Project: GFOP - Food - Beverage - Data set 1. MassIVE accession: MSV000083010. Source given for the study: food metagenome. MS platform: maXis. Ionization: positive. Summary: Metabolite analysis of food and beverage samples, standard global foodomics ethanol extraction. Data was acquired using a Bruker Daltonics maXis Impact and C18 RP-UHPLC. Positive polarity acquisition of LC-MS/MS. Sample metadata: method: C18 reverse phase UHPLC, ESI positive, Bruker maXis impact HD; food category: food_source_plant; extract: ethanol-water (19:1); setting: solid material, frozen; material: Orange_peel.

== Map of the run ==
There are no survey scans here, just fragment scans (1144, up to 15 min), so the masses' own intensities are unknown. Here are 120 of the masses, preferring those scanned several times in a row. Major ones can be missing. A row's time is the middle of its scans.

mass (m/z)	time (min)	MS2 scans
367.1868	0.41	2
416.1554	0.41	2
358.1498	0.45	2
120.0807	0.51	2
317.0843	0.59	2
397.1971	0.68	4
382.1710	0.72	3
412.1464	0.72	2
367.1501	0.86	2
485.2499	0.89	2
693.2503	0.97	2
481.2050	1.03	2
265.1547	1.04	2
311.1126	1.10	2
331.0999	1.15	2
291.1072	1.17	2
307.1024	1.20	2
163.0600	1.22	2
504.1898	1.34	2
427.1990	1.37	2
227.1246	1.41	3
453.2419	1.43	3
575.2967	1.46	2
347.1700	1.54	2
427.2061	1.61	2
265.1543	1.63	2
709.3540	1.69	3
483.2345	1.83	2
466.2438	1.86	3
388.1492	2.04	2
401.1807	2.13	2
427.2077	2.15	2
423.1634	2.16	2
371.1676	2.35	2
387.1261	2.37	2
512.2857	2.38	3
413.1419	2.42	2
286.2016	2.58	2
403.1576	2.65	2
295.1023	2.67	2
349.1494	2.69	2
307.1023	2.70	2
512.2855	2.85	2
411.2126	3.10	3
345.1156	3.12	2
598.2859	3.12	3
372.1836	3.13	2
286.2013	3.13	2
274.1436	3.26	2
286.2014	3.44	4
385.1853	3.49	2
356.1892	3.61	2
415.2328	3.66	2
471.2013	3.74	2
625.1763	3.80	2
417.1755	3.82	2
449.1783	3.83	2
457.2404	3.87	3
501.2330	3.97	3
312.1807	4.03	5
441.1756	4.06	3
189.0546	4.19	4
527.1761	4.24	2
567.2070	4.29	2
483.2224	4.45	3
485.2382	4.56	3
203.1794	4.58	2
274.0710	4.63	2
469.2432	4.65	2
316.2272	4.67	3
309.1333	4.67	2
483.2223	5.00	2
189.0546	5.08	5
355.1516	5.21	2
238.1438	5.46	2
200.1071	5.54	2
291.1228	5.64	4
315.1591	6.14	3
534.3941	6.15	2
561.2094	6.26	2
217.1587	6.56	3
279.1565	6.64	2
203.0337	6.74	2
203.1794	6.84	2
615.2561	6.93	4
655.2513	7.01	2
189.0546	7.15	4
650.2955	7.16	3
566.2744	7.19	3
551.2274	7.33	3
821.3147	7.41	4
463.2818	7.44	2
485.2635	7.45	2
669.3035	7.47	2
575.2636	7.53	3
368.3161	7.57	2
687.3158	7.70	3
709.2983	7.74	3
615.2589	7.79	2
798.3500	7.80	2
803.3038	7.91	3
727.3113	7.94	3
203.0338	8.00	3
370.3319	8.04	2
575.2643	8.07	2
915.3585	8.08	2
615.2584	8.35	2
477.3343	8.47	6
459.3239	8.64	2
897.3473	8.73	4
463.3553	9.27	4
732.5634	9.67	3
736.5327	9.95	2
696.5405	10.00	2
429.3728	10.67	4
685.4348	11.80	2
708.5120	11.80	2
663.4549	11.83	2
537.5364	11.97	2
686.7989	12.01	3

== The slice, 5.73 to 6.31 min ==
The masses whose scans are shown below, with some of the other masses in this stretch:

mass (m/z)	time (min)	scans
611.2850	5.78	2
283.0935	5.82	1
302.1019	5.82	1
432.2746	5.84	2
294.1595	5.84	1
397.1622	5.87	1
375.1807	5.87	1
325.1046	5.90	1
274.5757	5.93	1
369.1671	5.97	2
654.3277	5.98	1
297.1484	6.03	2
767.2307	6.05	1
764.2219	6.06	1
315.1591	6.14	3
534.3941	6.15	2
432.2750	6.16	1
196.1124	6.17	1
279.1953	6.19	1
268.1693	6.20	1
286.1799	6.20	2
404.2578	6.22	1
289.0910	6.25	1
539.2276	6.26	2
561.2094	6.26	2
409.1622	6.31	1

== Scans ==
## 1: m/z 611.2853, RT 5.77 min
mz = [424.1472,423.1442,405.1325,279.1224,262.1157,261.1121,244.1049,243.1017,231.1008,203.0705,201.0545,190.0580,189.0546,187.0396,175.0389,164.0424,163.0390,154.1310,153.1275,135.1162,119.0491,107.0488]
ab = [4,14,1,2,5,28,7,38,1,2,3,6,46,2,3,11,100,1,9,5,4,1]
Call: Likely formula C34H42O10 ([M+H]+, ion C34H43O10+).
Fragment ions: 135.1162 C10H15+; 153.1275 C10H17O+; 163.0390 C9H7O3+; 189.0546 C11H9O3+; 243.1017 C15H15O3+; 261.1121 C15H17O4+; 423.1442 C24H23O7+ (loss of C10H20O3)

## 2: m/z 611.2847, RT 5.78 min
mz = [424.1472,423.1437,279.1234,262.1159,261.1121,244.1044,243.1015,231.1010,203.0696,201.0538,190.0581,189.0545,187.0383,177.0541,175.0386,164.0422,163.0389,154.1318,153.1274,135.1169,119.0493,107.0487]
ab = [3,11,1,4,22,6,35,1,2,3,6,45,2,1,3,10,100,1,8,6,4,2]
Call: Likely formula C34H42O10 ([M+H]+, ion C34H43O10+).
Fragment ions: 119.0493 C8H7O+; 135.1169 C10H15+; 153.1274 C10H17O+; 163.0389 C9H7O3+; 189.0545 C11H9O3+; 243.1015 C15H15O3+; 261.1121 C15H17O4+; 423.1437 C24H23O7+ (loss of C10H20O3)

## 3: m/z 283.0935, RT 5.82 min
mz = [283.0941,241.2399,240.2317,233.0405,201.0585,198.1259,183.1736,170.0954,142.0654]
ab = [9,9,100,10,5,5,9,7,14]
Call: Ion formula C15H16NaO4+; adduct and structure open. Another ion of the same compound would help confirm this. Some main peaks are unassigned, so the spectrum may be mixed.

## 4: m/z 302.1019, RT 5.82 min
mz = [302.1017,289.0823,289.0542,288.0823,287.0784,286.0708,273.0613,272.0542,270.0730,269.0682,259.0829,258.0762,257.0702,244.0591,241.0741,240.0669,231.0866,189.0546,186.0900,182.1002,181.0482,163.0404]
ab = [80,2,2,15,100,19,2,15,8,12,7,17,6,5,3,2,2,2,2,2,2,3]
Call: Likely formula C16H15NO5 ([M+H]+, ion C16H16NO5+).
Fragment ions: 258.0762 C14H12NO4+ (loss of C2H4O); 269.0682 C15H11NO4+•; 286.0708 C15H12NO5+ (loss of CH4); 287.0784 C15H13NO5+•; 302.1017 C16H16NO5+ (precursor)
Possible structures for C16H15NO5 [M+H]+ (probability): Citpressine I, COc1cc(O)c2c(=O)c3ccc(O)c(OC)c3n(C)c2c1 0.22; 1-hydroxy-3,5,6-trimethoxy-10H-acridin-9-one, COc1cc(O)c2c(=O)c3ccc(OC)c(OC)c3[nH]c2c1 0.04; grandisine I, COc1cc(O)c2c(=O)c3ccc(OC)c(O)c3n(C)c2c1 0.04; other 0.70

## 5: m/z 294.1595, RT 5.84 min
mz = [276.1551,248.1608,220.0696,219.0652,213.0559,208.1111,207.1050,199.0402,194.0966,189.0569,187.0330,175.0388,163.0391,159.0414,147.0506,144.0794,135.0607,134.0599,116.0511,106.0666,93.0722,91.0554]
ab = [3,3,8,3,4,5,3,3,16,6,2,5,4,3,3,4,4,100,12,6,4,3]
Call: Tentative formulas, best first: C18H20N3O+ 0.12.

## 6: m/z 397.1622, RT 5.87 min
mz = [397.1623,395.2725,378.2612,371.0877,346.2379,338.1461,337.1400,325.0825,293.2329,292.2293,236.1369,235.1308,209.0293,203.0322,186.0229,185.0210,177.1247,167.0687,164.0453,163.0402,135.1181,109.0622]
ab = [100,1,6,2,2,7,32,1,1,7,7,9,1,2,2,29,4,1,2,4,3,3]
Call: Likely formula C21H26O6 ([M+Na]+, ion C21H26NaO6+). Another ion of the same compound would help confirm this.
Fragment ions: 109.0622 C5H10NaO+; 167.0687 C7H12NaO3+; 177.1247 C10H18NaO+; 185.0210 C9H6NaO3+; 203.0322 C9H8NaO4+ (loss of C12H18O2); 235.1308 C12H20NaO3+ (loss of C9H6O3); 337.1400 C19H22NaO4+ (loss of C2H4O2); 397.1623 C21H26NaO6+ (precursor)

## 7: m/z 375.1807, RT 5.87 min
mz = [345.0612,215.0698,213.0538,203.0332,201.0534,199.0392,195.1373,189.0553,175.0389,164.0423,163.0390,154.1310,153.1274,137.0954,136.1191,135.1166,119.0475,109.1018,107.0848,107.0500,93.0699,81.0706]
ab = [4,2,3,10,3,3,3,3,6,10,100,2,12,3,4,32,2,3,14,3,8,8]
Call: Elutes with scan 6, and the two masses fit one molecule, C21H26O6, as [M+Na]+ there and [M+H]+ here. That would make the ion C21H27O6+.
Fragment ions: 81.0706 C6H9+; 93.0699 C7H9+; 107.0848 C8H11+; 135.1166 C10H15+; 153.1274 C10H17O+; 163.0390 C9H7O3+; 175.0389 C10H7O3+; 203.0332 C11H7O4+ (loss of C10H20O2)

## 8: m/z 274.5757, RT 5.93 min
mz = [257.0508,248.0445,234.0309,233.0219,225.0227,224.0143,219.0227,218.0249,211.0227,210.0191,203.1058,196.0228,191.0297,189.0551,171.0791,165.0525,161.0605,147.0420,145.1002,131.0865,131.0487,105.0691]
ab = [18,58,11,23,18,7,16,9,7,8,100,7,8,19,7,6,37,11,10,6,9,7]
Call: No annotation.

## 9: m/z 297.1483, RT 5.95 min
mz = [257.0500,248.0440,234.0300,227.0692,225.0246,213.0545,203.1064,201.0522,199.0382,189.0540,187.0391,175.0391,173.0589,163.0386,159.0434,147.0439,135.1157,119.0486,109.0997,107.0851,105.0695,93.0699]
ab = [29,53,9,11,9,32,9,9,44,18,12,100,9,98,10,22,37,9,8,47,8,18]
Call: Ion formula C19H21O3+; adduct and structure open.
Fragment ions: 93.0699 C7H9+; 105.0695 C8H9+ (loss of C11H12O3); 107.0851 C8H11+ (loss of C11H10O3); 119.0486 C8H7O+ (loss of C11H14O2); 147.0439 C9H7O2+ (loss of C10H14O); 159.0434 C10H7O2+ (loss of C9H14O); 163.0386 C9H7O3+ (loss of C10H14); 173.0589 C11H9O2+ (loss of C8H12O); 175.0391 C10H7O3+ (loss of C9H14); 187.0391 C11H7O3+ (loss of C8H14); 189.0540 C11H9O3+ (loss of C8H12); 199.0382 C12H7O3+ (loss of C7H14); 203.1064 C13H15O2+ (loss of C6H6O); 213.0545 C13H9O3+ (loss of C6H12); 227.0692 C14H11O3+ (loss of C5H10)

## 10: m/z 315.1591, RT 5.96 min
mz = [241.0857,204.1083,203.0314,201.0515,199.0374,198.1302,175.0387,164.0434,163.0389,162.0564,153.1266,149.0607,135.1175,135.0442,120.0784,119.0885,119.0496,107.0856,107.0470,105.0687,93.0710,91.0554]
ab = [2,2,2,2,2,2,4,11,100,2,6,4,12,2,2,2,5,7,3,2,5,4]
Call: Likely formula C19H22O4 ([M+H]+, ion C19H23O4+).
Fragment ions: 107.0856 C8H11+; 119.0496 C8H7O+ (loss of C11H16O3); 135.1175 C10H15+ (loss of C9H8O4); 153.1266 C10H17O+ (loss of C9H6O3); 163.0389 C9H7O3+ (loss of C10H16O); 175.0387 C10H7O3+ (loss of C9H16O)
Possible structures (probability): CC(=CCOc1ccc2ccc(=O)oc2c1)CCC1OC1(C)C as [M+H]+ 0.12; Marmin, CC(=CCOc1ccc2ccc(=O)oc2c1)CCC(O)C(C)(C)O as [M+H-H2O]+ 0.12; C=C(C)C(O)CCC(C)=CCOc1ccc2ccc(=O)oc2c1 as [M+H]+ 0.06; 7-(8-hydroxy-3,7-dimethylocta-2,6-dienoxy)chromen-2-one, CC(=CCCC(C)=CCOc1ccc2ccc(=O)oc2c1)CO as [M+H]+ 0.03; other 0.67

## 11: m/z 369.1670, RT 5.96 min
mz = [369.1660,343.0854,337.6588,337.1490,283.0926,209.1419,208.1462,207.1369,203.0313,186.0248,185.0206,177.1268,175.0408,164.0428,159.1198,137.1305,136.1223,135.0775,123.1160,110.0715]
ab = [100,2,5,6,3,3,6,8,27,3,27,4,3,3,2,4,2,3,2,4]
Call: Likely formula C20H26O5 ([M+Na]+, ion C20H26NaO5+).
Fragment ions: 123.1160 C9H15+; 135.0775 C7H12NaO+; 177.1268 C12H17O+ (loss of C8H9NaO4); 185.0206 C9H6NaO3+ (loss of C11H20O2); 203.0313 C9H8NaO4+ (loss of C11H18O); 207.1369 C13H19O2+ (loss of C7H7NaO3); 208.1462 C13H20O2+•; 369.1660 C20H26NaO5+ (precursor)
Possible structures for C20H26O5 [M+Na]+ (probability): COC(C)(C)C(O)CCC(C)=CCOc1ccc2ccc(=O)oc2c1 0.54; other 0.46

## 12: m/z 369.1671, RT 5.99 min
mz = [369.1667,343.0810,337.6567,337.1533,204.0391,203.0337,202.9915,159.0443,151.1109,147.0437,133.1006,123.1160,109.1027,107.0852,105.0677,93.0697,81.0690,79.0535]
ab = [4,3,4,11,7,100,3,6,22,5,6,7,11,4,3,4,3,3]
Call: Tentative composition C20H26NaO5+.
Fragment ions: 93.0697 C7H9+; 123.1160 C9H15+; 133.1006 C10H13+; 147.0437 C9H7O2+; 151.1109 C10H15O+; 159.0443 C10H7O2+; 203.0337 C11H7O4+ (loss of C9H19NaO); 369.1667 C20H26NaO5+ (precursor)

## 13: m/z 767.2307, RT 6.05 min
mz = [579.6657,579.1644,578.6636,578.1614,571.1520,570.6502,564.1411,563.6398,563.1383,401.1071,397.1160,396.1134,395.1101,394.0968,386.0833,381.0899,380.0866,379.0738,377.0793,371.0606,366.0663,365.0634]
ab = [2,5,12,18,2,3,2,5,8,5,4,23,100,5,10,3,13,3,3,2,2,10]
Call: Ion formula C40H40NaO14+; adduct and structure open. Class: Flavonoids.
Fragment ions: 365.0634 C18H14NaO7+; 380.0866 C19H17NaO7+•; 386.0833 C16H18O11+•; 395.1101 C20H20NaO7+; 401.1071 C17H21O11+

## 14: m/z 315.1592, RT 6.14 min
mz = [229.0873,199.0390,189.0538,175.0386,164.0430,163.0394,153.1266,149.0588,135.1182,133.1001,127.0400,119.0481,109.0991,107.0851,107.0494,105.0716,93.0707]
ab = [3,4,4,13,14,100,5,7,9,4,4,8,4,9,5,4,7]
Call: Likely formula C19H22O4 ([M+H]+, ion C19H23O4+).
Fragment ions: 93.0707 C7H9+; 107.0494 C7H7O+; 107.0851 C8H11+; 149.0588 C9H9O2+ (loss of C10H14O2); 153.1266 C10H17O+ (loss of C9H6O3); 163.0394 C9H7O3+ (loss of C10H16O); 175.0386 C10H7O3+ (loss of C9H16O); 189.0538 C11H9O3+ (loss of C8H14O); 199.0390 C12H7O3+ (loss of C7H16O)
Possible structures (probability): CC(=CCOc1ccc2ccc(=O)oc2c1)CCC1OC1(C)C as [M+H]+ 0.12; Marmin, CC(=CCOc1ccc2ccc(=O)oc2c1)CCC(O)C(C)(C)O as [M+H-H2O]+ 0.12; C=C(C)C(O)CCC(C)=CCOc1ccc2ccc(=O)oc2c1 as [M+H]+ 0.06; 7-(8-hydroxy-3,7-dimethylocta-2,6-dienoxy)chromen-2-one, CC(=CCCC(C)=CCOc1ccc2ccc(=O)oc2c1)CO as [M+H]+ 0.03; other 0.67

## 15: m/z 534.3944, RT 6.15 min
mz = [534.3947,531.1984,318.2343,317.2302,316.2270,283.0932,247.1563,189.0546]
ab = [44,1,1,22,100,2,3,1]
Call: Tentative formulas, best first: C35H52NO3+ 0.42.

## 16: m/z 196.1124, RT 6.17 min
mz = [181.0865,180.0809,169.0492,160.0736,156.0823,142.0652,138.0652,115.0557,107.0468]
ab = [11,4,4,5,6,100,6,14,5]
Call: Tentative composition C14H14N+. The call may need more than this one scan.
Fragment ions: 142.0652 C10H8N+ (loss of C4H6); 180.0809 C13H10N+ (loss of CH4)

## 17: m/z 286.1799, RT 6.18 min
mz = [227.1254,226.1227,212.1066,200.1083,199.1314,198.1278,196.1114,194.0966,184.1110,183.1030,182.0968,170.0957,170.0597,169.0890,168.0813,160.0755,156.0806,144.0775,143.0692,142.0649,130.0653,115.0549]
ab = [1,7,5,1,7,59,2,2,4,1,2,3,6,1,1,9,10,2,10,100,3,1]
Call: Likely formula C18H23NO2 ([M+H]+, ion C18H24NO2+).
Fragment ions: 142.0649 C10H8N+ (loss of C8H16O2); 156.0806 C11H10N+ (loss of C7H14O2); 160.0755 C10H10NO+ (loss of C8H14O); 170.0597 C11H8NO+ (loss of C7H16O); 184.1110 C13H14N+ (loss of C5H10O2); 198.1278 C14H16N+ (loss of C4H8O2); 212.1066 C14H14NO+ (loss of C4H10O); 226.1227 C15H16NO+ (loss of C3H8O)

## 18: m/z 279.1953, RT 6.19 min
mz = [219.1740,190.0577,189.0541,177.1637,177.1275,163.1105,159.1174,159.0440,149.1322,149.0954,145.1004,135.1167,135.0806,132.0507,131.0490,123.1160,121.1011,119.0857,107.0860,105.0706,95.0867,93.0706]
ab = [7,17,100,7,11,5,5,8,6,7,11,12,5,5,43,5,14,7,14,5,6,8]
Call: Tentative composition C17H27O3+. The call may need more than this one scan. Some main peaks are unassigned, so the spectrum may be mixed.

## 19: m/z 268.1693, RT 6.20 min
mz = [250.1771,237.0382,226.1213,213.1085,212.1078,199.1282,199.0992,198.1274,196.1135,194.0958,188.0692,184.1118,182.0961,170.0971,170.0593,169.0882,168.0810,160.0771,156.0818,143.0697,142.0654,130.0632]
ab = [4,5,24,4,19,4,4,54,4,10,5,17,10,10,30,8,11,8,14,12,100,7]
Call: Elutes with scan 17, and together they fit one molecule, C18H23NO2, as [M+H]+ there and [M+H-H2O]+ here. That would make the ion C18H22NO+.
Fragment ions: 142.0654 C10H8N+ (loss of C8H14O); 168.0810 C12H10N+ (loss of C6H12O); 170.0593 C11H8NO+ (loss of C7H14); 170.0971 C12H12N+ (loss of C6H10O); 182.0961 C13H12N+ (loss of C5H10O); 184.1118 C13H14N+ (loss of C5H8O); 194.0958 C14H12N+ (loss of C4H10O); 198.1274 C14H16N+ (loss of C4H6O); 212.1078 C14H14NO+ (loss of C4H8)

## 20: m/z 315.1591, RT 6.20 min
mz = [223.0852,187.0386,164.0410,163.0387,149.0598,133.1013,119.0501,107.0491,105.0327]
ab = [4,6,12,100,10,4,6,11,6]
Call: Likely formula C19H22O4 ([M+H]+, ion C19H23O4+).
Fragment ions: 105.0327 C7H5O+; 107.0491 C7H7O+; 149.0598 C9H9O2+ (loss of C10H14O2); 163.0387 C9H7O3+ (loss of C10H16O); 187.0386 C11H7O3+ (loss of C8H16O)

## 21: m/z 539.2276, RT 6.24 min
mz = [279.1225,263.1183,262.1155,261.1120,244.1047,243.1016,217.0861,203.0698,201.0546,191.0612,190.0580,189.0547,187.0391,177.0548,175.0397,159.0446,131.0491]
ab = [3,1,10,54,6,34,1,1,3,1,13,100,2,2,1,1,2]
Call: Tentative composition C30H35O9+.
Fragment ions: 189.0547 C11H9O3+; 243.1016 C15H15O3+; 261.1120 C15H17O4+
Possible structures for C30H34O9 [M+H]+ (probability): COc1ccc2ccc(=O)oc2c1CC(OC(Cc1c(OC)ccc2ccc(=O)oc12)C(C)(C)O)C(C)(C)O (in silico) 0.11; COc1ccc2c(c1CC(O)C(C)(C)O)OC1(C=C2)OC(Cc2c(OC)ccc3ccc(=O)oc23)C(C)(C)O1 0.06; other 0.83

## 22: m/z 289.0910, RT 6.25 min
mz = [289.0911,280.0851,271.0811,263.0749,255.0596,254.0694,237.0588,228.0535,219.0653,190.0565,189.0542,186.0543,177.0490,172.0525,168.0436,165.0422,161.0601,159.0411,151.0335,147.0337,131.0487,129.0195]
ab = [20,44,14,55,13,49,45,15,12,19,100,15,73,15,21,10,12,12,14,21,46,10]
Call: Precursor loses H2O to 271.0811.

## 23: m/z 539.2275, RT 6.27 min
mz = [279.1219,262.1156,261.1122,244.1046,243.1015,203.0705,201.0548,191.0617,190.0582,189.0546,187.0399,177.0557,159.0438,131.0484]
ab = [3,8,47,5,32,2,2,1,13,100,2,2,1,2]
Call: Tentative composition C30H35O9+.
Fragment ions: 189.0546 C11H9O3+; 243.1015 C15H15O3+; 261.1122 C15H17O4+
Possible structures for C30H34O9 [M+H]+ (probability): COc1ccc2ccc(=O)oc2c1CC(OC(Cc1c(OC)ccc2ccc(=O)oc12)C(C)(C)O)C(C)(C)O (in silico) 0.11; COc1ccc2c(c1CC(O)C(C)(C)O)OC1(C=C2)OC(Cc2c(OC)ccc3ccc(=O)oc23)C(C)(C)O1 0.06; other 0.83

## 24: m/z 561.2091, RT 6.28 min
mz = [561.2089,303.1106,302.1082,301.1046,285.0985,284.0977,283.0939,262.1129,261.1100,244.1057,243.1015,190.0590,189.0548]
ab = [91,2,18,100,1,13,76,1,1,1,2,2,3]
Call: Likely formula C30H34O9 ([M+Na]+, ion C30H34NaO9+).
Fragment ions: 283.0939 C15H16NaO4+; 301.1046 C15H18NaO5+; 561.2089 C30H34NaO9+ (precursor)
Possible structures for C30H34O9 [M+Na]+ (probability): COc1ccc2c(c1CC(O)C(C)(C)O)OC1(C=C2)OC(Cc2c(OC)ccc3ccc(=O)oc23)C(C)(C)O1 0.22; COc1ccc2ccc(=O)oc2c1CC(OC(Cc1c(OC)ccc2ccc(=O)oc12)C(C)(C)O)C(C)(C)O (in silico) 0.07; C=C(C(=O)OC1CC(=O)C(C2OC(=O)C(=C)C2CCC(C)=O)=C1C)C(C=C1C(=O)C=CC1(C)O)CCC(C)=O 0.06; other 0.65

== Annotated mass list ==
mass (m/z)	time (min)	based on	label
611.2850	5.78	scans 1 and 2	probably C34H42O10 [M+H]+
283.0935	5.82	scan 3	probably C15H16NaO4+ (the spectrum may be mixed)
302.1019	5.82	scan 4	probably C16H15NO5 [M+H]+
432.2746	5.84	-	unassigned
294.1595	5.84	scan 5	unassigned
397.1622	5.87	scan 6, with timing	probably [M+Na]+ of the molecule that gives 375.1807 (C21H26O6)
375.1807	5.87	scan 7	probably C21H26O6 [M+H]+
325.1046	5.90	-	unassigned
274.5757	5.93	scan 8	unassigned
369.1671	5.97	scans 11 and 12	probably C20H26O5 [M+Na]+
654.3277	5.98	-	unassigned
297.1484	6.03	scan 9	C19H21O3+
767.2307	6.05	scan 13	C40H40NaO14+
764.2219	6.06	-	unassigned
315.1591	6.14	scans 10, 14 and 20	probably C19H22O4 [M+H]+
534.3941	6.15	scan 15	unassigned
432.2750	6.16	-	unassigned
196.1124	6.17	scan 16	tentatively C14H14N+
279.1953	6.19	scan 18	tentatively C17H27O3+ (the spectrum may be mixed)
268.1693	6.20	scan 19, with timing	probably [M+H-H2O]+ of the molecule that gives 286.1799 (C18H23NO2)
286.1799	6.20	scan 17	probably C18H23NO2 [M+H]+
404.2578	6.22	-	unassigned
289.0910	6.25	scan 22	unassigned
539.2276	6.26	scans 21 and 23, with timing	probably [M+H]+ of the molecule that gives 561.2094 (C30H34O9)
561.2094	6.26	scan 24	probably C30H34O9 [M+Na]+
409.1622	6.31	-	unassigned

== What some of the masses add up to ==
- At 5.87 min, 2 masses probably come from one molecule, C21H26O6: 375.1807 [M+H]+ and 397.1622 [M+Na]+.
- At 6.20 min, 2 masses probably come from one molecule, C18H23NO2: 286.1799 [M+H]+ and 268.1693 [M+H-H2O]+.
- At 6.26 min, 2 masses probably come from one molecule, C30H34O9: 561.2094 [M+Na]+ and 539.2276 [M+H]+.